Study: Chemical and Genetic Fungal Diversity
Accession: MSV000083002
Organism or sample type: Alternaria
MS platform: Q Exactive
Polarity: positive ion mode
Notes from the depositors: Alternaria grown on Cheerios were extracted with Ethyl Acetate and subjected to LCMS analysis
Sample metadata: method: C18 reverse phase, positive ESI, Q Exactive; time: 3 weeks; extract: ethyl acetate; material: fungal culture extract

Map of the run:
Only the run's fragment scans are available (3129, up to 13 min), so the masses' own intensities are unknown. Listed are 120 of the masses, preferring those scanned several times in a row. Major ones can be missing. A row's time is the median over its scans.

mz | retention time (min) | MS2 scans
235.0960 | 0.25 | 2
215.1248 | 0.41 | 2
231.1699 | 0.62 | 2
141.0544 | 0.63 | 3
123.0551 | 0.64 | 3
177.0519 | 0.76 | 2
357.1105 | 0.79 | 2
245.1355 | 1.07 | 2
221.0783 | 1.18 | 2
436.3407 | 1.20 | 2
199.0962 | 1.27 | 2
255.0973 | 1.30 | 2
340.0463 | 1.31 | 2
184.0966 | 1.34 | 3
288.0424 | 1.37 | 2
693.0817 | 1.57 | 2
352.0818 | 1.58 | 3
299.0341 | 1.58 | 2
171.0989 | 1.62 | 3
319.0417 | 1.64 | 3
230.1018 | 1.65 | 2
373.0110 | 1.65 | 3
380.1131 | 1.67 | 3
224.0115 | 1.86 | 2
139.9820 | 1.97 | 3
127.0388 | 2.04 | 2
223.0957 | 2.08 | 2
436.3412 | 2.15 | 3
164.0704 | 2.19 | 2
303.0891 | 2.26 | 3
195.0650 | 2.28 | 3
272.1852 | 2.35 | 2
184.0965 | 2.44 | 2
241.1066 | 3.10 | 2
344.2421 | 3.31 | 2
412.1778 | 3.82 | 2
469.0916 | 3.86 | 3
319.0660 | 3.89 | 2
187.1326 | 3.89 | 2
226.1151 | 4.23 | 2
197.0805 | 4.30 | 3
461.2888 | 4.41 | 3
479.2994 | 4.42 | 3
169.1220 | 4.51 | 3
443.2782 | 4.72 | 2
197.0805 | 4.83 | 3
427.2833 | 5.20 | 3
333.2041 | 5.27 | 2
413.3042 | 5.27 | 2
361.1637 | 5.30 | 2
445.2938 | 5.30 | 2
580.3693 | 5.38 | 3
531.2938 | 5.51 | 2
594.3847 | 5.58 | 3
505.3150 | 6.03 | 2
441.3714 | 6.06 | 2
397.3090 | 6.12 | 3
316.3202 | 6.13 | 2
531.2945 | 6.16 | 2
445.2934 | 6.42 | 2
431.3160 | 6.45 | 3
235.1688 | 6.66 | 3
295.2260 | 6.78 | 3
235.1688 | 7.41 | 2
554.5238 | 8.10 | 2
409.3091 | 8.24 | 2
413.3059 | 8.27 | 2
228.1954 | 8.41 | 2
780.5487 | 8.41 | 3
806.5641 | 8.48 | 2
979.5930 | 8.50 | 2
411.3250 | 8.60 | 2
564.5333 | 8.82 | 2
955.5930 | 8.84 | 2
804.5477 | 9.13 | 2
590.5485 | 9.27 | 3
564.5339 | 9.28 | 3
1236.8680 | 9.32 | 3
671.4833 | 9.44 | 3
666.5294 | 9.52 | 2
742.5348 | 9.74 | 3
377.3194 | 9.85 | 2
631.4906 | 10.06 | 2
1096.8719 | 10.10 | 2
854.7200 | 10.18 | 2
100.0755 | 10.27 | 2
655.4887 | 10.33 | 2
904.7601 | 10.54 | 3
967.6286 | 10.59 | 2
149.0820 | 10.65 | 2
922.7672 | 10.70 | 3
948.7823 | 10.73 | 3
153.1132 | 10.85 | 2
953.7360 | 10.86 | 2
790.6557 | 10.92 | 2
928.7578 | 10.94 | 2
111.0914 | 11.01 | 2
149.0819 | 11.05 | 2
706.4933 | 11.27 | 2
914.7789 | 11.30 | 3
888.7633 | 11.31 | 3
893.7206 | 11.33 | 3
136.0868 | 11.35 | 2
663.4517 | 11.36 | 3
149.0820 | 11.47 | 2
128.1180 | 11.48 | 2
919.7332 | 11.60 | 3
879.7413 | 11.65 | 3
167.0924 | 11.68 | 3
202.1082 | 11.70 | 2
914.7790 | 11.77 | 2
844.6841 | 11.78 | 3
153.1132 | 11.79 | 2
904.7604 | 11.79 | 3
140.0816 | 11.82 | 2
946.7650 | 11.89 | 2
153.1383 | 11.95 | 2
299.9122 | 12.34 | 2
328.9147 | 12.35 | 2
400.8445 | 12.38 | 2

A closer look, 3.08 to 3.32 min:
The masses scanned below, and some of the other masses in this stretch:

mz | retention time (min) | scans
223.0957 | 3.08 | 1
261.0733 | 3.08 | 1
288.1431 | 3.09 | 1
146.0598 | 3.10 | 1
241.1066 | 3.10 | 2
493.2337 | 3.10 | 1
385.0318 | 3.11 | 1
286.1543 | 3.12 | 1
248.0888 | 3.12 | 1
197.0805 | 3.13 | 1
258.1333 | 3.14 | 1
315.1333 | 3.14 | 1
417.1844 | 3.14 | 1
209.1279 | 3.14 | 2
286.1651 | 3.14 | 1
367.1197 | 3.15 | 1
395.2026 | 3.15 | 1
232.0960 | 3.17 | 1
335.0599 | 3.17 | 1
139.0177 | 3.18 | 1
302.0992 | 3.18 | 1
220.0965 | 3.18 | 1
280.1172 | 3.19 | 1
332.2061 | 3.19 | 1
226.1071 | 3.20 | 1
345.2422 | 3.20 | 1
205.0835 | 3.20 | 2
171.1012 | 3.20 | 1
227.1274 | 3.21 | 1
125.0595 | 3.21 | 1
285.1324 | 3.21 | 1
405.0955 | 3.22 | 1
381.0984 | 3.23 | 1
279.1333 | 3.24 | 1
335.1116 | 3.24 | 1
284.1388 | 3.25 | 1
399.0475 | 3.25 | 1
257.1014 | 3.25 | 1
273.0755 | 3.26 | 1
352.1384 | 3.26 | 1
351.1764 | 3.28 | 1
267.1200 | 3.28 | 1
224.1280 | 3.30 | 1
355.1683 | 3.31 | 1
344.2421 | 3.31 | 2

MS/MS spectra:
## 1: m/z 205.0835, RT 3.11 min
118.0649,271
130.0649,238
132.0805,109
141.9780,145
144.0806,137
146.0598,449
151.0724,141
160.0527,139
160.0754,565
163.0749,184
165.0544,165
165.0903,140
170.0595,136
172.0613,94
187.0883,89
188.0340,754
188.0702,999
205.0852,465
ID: Tentative composition C10H14NaO3+. This scan alone may not settle the call. Some main peaks are unassigned, so the spectrum may be mixed.

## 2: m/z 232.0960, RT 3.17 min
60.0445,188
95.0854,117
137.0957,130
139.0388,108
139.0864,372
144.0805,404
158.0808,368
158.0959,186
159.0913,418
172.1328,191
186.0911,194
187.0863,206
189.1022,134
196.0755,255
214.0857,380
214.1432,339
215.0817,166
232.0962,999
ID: C13H14NO3+; most likely C13H13NO3 as [M+H]+. No structure assigned.

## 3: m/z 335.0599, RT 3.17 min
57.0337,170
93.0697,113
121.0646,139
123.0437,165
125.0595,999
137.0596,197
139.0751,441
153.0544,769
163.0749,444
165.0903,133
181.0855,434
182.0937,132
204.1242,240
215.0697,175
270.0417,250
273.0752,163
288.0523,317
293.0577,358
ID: Tentative formulas, best first: C12H15O11+, score 0.80. If C12H15O11+: assigned ions: 153.0544 C8H9O3+, 139.0751 C8H11O2+, 137.0596 C8H9O2+, 125.0595 C7H9O2+, 123.0437 C7H7O2+, 121.0646 C8H9O+, 93.0697 C7H9+, 57.0337 C3H5O+.

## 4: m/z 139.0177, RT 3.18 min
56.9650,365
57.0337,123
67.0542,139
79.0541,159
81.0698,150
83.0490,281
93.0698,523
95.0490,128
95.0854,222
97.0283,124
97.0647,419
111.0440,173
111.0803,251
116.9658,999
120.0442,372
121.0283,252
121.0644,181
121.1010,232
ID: Low-mass fragments fit 57.0337 C3H5O+.

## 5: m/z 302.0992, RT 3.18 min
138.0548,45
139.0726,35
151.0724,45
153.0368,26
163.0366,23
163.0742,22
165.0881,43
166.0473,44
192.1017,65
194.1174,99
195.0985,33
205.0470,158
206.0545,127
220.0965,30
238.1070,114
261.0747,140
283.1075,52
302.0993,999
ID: C14H17NNaO5+; most likely C14H17NO5 as [M+Na]+. No structure assigned.
Peak assignments: 138.0548: C7H8NO2+; 139.0726: C6H12NaO2+; 151.0724: C7H12NaO2+; 163.0366: C7H8NaO3+; 163.0742: C10H11O2+; 165.0881: C8H14NaO2+; 166.0473: C6H9NNaO3+; 192.1017: C11H14NO2+; 194.1174: C11H16NO2+; 205.0470: C9H10NaO4+ loss of C5H7NO; 206.0545: C9H11NaO4+•; 220.0965: C12H14NO3+ loss of C2H3NaO2; 238.1070: C12H16NO4+ loss of C2HNaO; 261.0747: C14H13O5+; 302.0993: C14H17NNaO5+ (precursor)

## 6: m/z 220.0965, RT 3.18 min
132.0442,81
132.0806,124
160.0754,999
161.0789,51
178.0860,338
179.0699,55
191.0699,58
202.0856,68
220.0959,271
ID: Composition C12H14NO3+; not identified further.
Peak assignments: 132.0442: C8H6NO+ loss of C4H8O2; 132.0806: C9H10N+ loss of C3H4O3; 160.0754: C10H10NO+ loss of C2H4O2; 178.0860: C10H12NO2+ loss of C2H2O; 179.0699: C10H11O3+ loss of C2H3N; 191.0699: C11H11O3+ loss of CH3N; 202.0856: C12H12NO2+ loss of H2O; 220.0959: C12H14NO3+ (precursor)

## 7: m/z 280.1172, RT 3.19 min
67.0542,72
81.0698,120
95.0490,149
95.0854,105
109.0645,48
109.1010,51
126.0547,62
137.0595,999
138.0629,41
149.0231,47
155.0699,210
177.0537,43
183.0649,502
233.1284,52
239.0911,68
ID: Elutes with scan 5, and the two masses fit one molecule, C14H17NO5, as [M+Na]+ there and [M+H]+ here. The ion is then C14H18NO5+.
Peak assignments: 67.0542: C5H7+; 81.0698: C6H9+; 95.0490: C6H7O+; 95.0854: C7H11+; 109.0645: C7H9O+; 109.1010: C8H13+; 126.0547: C6H8NO2+; 137.0595: C8H9O2+; 149.0231: C8H5O3+; 155.0699: C8H11O3+; 177.0537: C10H9O3+; 183.0649: C9H11O4+ loss of C5H7NO; 239.0911: C12H15O5+ loss of C2H3N

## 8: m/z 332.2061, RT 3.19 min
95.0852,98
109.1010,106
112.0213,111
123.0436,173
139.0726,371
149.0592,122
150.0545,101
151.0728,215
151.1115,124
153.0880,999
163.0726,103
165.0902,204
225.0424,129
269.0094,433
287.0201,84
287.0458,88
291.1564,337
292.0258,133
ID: Tentative composition C16H30NO6+. This scan alone may not settle the call. Some main peaks are unassigned, so the spectrum may be mixed.

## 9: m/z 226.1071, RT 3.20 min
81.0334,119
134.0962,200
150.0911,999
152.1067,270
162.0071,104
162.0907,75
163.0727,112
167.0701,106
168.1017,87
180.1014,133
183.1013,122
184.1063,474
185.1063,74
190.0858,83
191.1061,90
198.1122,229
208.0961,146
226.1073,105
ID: C11H16NO4+; most likely C11H15NO4 as [M+H]+. No structure assigned.
Peak assignments: 81.0334: C5H5O+; 134.0962: C9H12N+ loss of C2H4O4; 150.0911: C9H12NO+ loss of C2H4O3; 152.1067: C9H14NO+ loss of C2H2O3; 162.0907: C10H12NO+ loss of CH2O2 + H2O; 167.0701: C9H11O3+ loss of C2H5NO; 168.1017: C9H14NO2+ loss of C2H2O2; 180.1014: C10H14NO2+ loss of CH2O2; 183.1013: C10H15O3+ loss of HNCO; 190.0858: C11H12NO2+ loss of 2 H2O; 198.1122: C10H16NO3+ loss of CO; 208.0961: C11H14NO3+ loss of H2O; 226.1073: C11H16NO4+ (precursor)

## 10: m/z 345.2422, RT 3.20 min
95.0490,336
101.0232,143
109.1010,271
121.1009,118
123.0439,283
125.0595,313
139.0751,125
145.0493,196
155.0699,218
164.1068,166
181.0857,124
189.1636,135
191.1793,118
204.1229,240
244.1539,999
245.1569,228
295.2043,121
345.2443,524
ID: Low-mass fragments fit 155.0699 C8H11O3+, 145.0493 C6H9O4+, 125.0595 C7H9O2+, 123.0439 C7H7O2+, 109.1010 C8H13+, 101.0232 C4H5O3+, 95.0490 C6H7O+.

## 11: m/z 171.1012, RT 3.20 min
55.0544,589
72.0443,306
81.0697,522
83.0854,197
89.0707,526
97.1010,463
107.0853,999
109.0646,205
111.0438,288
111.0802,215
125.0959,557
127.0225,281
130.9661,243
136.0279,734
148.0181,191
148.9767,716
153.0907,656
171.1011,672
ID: C9H15O3+; most likely C9H14O3 as [M+H]+. No structure assigned.
Peak assignments: 55.0544: C4H7+; 81.0697: C6H9+ loss of C3H6O3; 83.0854: C6H11+ loss of C3H4O3; 97.1010: C7H13+ loss of C2H2O3; 107.0853: C8H11+ loss of CH2O2 + H2O; 109.0646: C7H9O+ loss of C2H6O2; 111.0438: C6H7O2+ loss of C3H8O; 111.0802: C7H11O+ loss of C2H4O2; 125.0959: C8H13O+ loss of CH2O2; 153.0907: C9H13O2+ loss of H2O; 171.1011: C9H15O3+ (precursor)

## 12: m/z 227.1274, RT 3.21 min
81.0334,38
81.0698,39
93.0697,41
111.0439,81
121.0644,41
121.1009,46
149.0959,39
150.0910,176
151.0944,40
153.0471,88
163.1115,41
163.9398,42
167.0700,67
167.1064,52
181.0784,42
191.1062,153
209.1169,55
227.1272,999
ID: Tentative composition C12H19O4+.
Peak assignments: 81.0334: C5H5O+; 81.0698: C6H9+; 93.0697: C7H9+; 111.0439: C6H7O2+; 121.0644: C8H9O+; 149.0959: C10H13O+ loss of C2H6O3; 163.1115: C11H15O+ loss of CH2O2 + H2O; 167.0700: C9H11O3+ loss of C3H8O; 167.1064: C10H15O2+ loss of C2H4O2; 191.1062: C12H15O2+ loss of 2 H2O; 209.1169: C12H17O3+ loss of H2O; 227.1272: C12H19O4+ (precursor)

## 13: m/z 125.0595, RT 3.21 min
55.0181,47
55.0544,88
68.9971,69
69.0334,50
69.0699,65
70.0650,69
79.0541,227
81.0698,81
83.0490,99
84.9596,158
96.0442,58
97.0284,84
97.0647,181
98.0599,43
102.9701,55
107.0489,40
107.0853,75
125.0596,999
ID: Neutral losses: CO to 97.0647, C2H4 to 97.0284, C2H2O to 83.0490, CH2O2 to 79.0541. Low-mass fragments fit 107.0489 C7H7O+, 97.0647 C6H9O+, 97.0284 C5H5O2+, 96.0442 C5H6NO+, 83.0490 C5H7O+, 81.0698 C6H9+, 79.0541 C6H7+, 69.0699 C5H9+, 69.0334 C4H5O+, 55.0544 C4H7+, 55.0181 C3H3O+.

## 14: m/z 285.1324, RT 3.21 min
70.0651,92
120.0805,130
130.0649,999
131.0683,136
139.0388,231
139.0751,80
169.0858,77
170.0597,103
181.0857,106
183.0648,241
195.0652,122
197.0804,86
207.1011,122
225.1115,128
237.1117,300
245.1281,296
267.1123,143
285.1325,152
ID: Probably not a sample metabolite as such: calcium adduct ion, CaC8H25N2O6+.

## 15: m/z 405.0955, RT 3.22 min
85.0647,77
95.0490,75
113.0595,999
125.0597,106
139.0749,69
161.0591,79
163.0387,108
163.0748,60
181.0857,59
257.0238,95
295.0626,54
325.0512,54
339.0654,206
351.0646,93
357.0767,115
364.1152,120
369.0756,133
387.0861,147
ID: Tentative composition C23H17O7+.

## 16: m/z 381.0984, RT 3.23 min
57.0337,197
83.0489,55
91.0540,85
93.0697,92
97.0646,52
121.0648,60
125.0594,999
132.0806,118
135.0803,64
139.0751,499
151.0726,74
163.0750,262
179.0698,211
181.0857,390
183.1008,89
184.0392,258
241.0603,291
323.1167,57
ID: Low-mass fragments fit 135.0803 C9H11O+, 132.0806 C9H10N+, 125.0594 C7H9O2+, 121.0648 C8H9O+, 97.0646 C6H9O+, 93.0697 C7H9+, 91.0540 C7H7+, 83.0489 C5H7O+, 57.0337 C3H5O+. Tentative formulas, best first: C20H18N2O4P+, score 0.43; C17H18N4NaO3S+, score 0.11.

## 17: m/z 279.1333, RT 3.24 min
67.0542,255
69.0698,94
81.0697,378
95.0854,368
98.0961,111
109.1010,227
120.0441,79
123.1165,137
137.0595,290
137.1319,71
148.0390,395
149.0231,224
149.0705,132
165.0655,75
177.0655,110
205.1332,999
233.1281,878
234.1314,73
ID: Tentative composition C14H19N2O4+.
Peak assignments: 67.0542: C5H7+; 69.0698: C5H9+; 81.0697: C6H9+; 95.0854: C7H11+; 98.0961: C6H12N+; 109.1010: C8H13+; 120.0441: C7H6NO+; 123.1165: C9H15+; 137.0595: C8H9O2+; 137.1319: C10H17+; 148.0390: C8H6NO2+; 149.0231: C8H5O3+; 149.0705: C8H9N2O+; 165.0655: C8H9N2O2+; 177.0655: C9H9N2O2+; 205.1332: C12H17N2O+ loss of C2H2O3; 233.1281: C13H17N2O2+ loss of CH2O2

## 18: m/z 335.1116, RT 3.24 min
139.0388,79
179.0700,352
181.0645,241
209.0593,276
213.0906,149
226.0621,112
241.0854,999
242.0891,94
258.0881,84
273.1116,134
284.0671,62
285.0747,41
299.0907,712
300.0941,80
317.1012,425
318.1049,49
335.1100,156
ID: C17H19O7+; most likely C17H18O7 as [M+H]+. No structure assigned.
Peak assignments: 139.0388: C7H7O3+; 179.0700: C10H11O3+; 181.0645: C13H9O+; 209.0593: C14H9O2+; 213.0906: C14H13O2+; 226.0621: C14H10O3+•; 241.0854: C15H13O3+ loss of C2H6O4; 273.1116: C16H17O4+ loss of CH2O3; 285.0747: C16H13O5+; 299.0907: C17H15O5+ loss of 2 H2O; 317.1012: C17H17O6+ loss of H2O; 335.1100: C17H19O7+ (precursor)

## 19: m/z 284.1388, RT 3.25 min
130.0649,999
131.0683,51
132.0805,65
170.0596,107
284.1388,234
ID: Level 2: cyclo(L-Trp-L-Pro) | C16H17N3O2 | [M+H]+ | O=C1NC(Cc2c[nH]c3ccccc23)C(=O)N2CCCC12.
Peak assignments: 130.0649: C9H8N+ indolylmethyl (quinolinium); 132.0805: C9H10N+; 170.0596: C11H8NO+; 284.1388: C16H18N3O2+ (precursor)

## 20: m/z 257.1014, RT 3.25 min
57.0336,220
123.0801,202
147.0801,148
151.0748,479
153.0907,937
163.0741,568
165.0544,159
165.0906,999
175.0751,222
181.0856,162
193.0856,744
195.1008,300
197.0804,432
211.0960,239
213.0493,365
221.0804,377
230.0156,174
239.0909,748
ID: C12H17O6+; most likely C12H16O6 as [M+H]+. No structure assigned.
Peak assignments: 57.0336: C3H5O+; 123.0801: C8H11O+; 147.0801: C10H11O+; 151.0748: C9H11O2+; 153.0907: C9H13O2+; 163.0741: C10H11O2+ loss of C2H6O4; 165.0544: C9H9O3+ loss of C3H8O3; 165.0906: C10H13O2+ loss of C2H4O4; 175.0751: C11H11O2+; 181.0856: C10H13O3+ loss of C2H4O3; 193.0856: C11H13O3+ loss of CH2O2 + H2O; 195.1008: C11H15O3+ loss of CH2O3; 197.0804: C10H13O4+ loss of C2H4O2; 211.0960: C11H15O4+ loss of CH2O2; 221.0804: C12H13O4+ loss of 2 H2O; 239.0909: C12H15O5+ loss of H2O

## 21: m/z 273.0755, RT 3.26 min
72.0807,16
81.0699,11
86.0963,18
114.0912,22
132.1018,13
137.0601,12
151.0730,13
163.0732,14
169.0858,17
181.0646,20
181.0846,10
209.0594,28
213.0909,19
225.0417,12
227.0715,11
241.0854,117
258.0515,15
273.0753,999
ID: Neutral losses: CH2O2 + H2O to 209.0594. Low-mass fragments fit 132.1018 C6H14NO2+, 114.0912 C6H12NO+, 86.0963 C5H12N+, 72.0807 C4H10N+. Often a marker: 86.0963 (leucine or isoleucine immonium); isomers are possible.

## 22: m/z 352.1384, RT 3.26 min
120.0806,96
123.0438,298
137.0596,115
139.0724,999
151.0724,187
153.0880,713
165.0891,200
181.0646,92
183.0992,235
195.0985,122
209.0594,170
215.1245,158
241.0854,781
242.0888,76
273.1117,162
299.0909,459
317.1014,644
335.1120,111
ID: Appears at about the same time as scan 18, and together they fit one molecule, C17H18O7, as [M+H]+ there and [M+NH4]+ here. So this ion is probably C17H22NO7+.
Peak assignments: 123.0438: C7H7O2+; 137.0596: C8H9O2+; 181.0646: C13H9O+; 209.0594: C14H9O2+; 241.0854: C15H13O3+; 273.1117: C16H17O4+ loss of CH5NO3; 299.0909: C17H15O5+ loss of 2 H2O + NH3; 317.1014: C17H17O6+ loss of H2O + NH3; 335.1120: C17H19O7+ loss of NH3

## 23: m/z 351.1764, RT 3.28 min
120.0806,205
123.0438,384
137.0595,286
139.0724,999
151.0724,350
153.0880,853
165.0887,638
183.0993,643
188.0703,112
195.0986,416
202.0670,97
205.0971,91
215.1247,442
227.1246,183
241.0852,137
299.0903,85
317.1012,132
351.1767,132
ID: Low-mass fragments fit 137.0595 C8H9O2+, 123.0438 C7H7O2+, 120.0806 C8H10N+. Often a marker: 120.0806 (phenylalanine immonium); isomers are possible.

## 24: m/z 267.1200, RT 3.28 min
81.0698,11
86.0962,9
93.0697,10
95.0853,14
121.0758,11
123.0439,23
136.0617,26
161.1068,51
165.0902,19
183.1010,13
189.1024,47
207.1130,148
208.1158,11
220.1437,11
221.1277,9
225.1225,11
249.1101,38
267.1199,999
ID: Composition C12H20NaO5+; not identified further. This ion alone may not settle the call.

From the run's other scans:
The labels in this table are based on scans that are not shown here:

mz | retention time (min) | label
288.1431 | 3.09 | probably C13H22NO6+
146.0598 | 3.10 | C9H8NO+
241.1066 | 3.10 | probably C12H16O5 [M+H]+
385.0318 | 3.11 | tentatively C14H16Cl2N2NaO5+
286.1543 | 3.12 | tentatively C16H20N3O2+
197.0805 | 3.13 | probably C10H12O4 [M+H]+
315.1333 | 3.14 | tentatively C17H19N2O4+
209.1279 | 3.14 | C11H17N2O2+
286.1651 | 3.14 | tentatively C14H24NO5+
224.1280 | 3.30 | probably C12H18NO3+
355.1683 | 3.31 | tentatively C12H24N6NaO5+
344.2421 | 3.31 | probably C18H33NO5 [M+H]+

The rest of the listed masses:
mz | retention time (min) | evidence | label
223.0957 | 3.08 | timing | probably [M+H-H2O]+ of the molecule that gives 241.1066 (C12H16O5)
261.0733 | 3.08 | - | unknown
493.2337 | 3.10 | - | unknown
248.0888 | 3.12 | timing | probably [M+Na]+ of the molecule that gives 226.1071 (C11H15NO4)
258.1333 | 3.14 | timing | probably [M+NH4]+ of the molecule that gives 241.1066 (C12H16O5)
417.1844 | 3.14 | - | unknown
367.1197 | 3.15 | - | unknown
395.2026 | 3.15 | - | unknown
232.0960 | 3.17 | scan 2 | probably C13H13NO3 [M+H]+
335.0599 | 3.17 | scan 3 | unknown
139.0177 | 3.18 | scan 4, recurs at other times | unknown (perhaps background, or a peak's tail)
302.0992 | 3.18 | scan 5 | probably C14H17NO5 [M+Na]+
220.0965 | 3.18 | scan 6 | C12H14NO3+
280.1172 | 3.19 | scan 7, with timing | probably [M+H]+ of the molecule that gives 302.0992 (C14H17NO5)
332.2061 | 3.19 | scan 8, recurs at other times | tentatively C16H30NO6+ (the spectrum may be mixed) (perhaps background, or a peak's tail)
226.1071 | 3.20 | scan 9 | probably C11H15NO4 [M+H]+
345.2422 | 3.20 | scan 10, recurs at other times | unknown (perhaps background, or a peak's tail)
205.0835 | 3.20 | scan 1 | tentatively C10H14NaO3+ (the spectrum may be mixed)
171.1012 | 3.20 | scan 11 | probably C9H14O3 [M+H]+
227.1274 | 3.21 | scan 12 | tentatively C12H19O4+
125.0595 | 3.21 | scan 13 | unknown
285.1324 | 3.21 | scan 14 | probably a calcium adduct ion
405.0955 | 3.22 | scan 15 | tentatively C23H17O7+
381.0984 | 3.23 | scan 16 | unknown
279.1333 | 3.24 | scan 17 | tentatively C14H19N2O4+
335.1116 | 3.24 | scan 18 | probably C17H18O7 [M+H]+
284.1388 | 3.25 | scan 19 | putatively cyclo(L-Trp-L-Pro), C16H17N3O2 [M+H]+
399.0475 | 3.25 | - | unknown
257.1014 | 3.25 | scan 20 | probably C12H16O6 [M+H]+
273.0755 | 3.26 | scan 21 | unknown
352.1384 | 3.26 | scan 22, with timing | probably [M+NH4]+ of the molecule that gives 335.1116 (C17H18O7)
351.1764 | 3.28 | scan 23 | unknown
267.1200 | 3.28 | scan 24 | probably C12H20NaO5+

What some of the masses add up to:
- At 3.10 min, 3 masses probably come from one molecule, C12H16O5: 241.1066 [M+H]+, 258.1333 [M+NH4]+ and 223.0957 [M+H-H2O]+.
- At 3.18 min, 2 masses probably come from one molecule, C14H17NO5: 302.0992 [M+Na]+ and 280.1172 [M+H]+.
- At 3.20 min, 2 masses probably come from one molecule, C11H15NO4: 226.1071 [M+H]+ and 248.0888 [M+Na]+.
- At 3.24 min, 2 masses probably come from one molecule, C17H18O7: 335.1116 [M+H]+ and 352.1384 [M+NH4]+.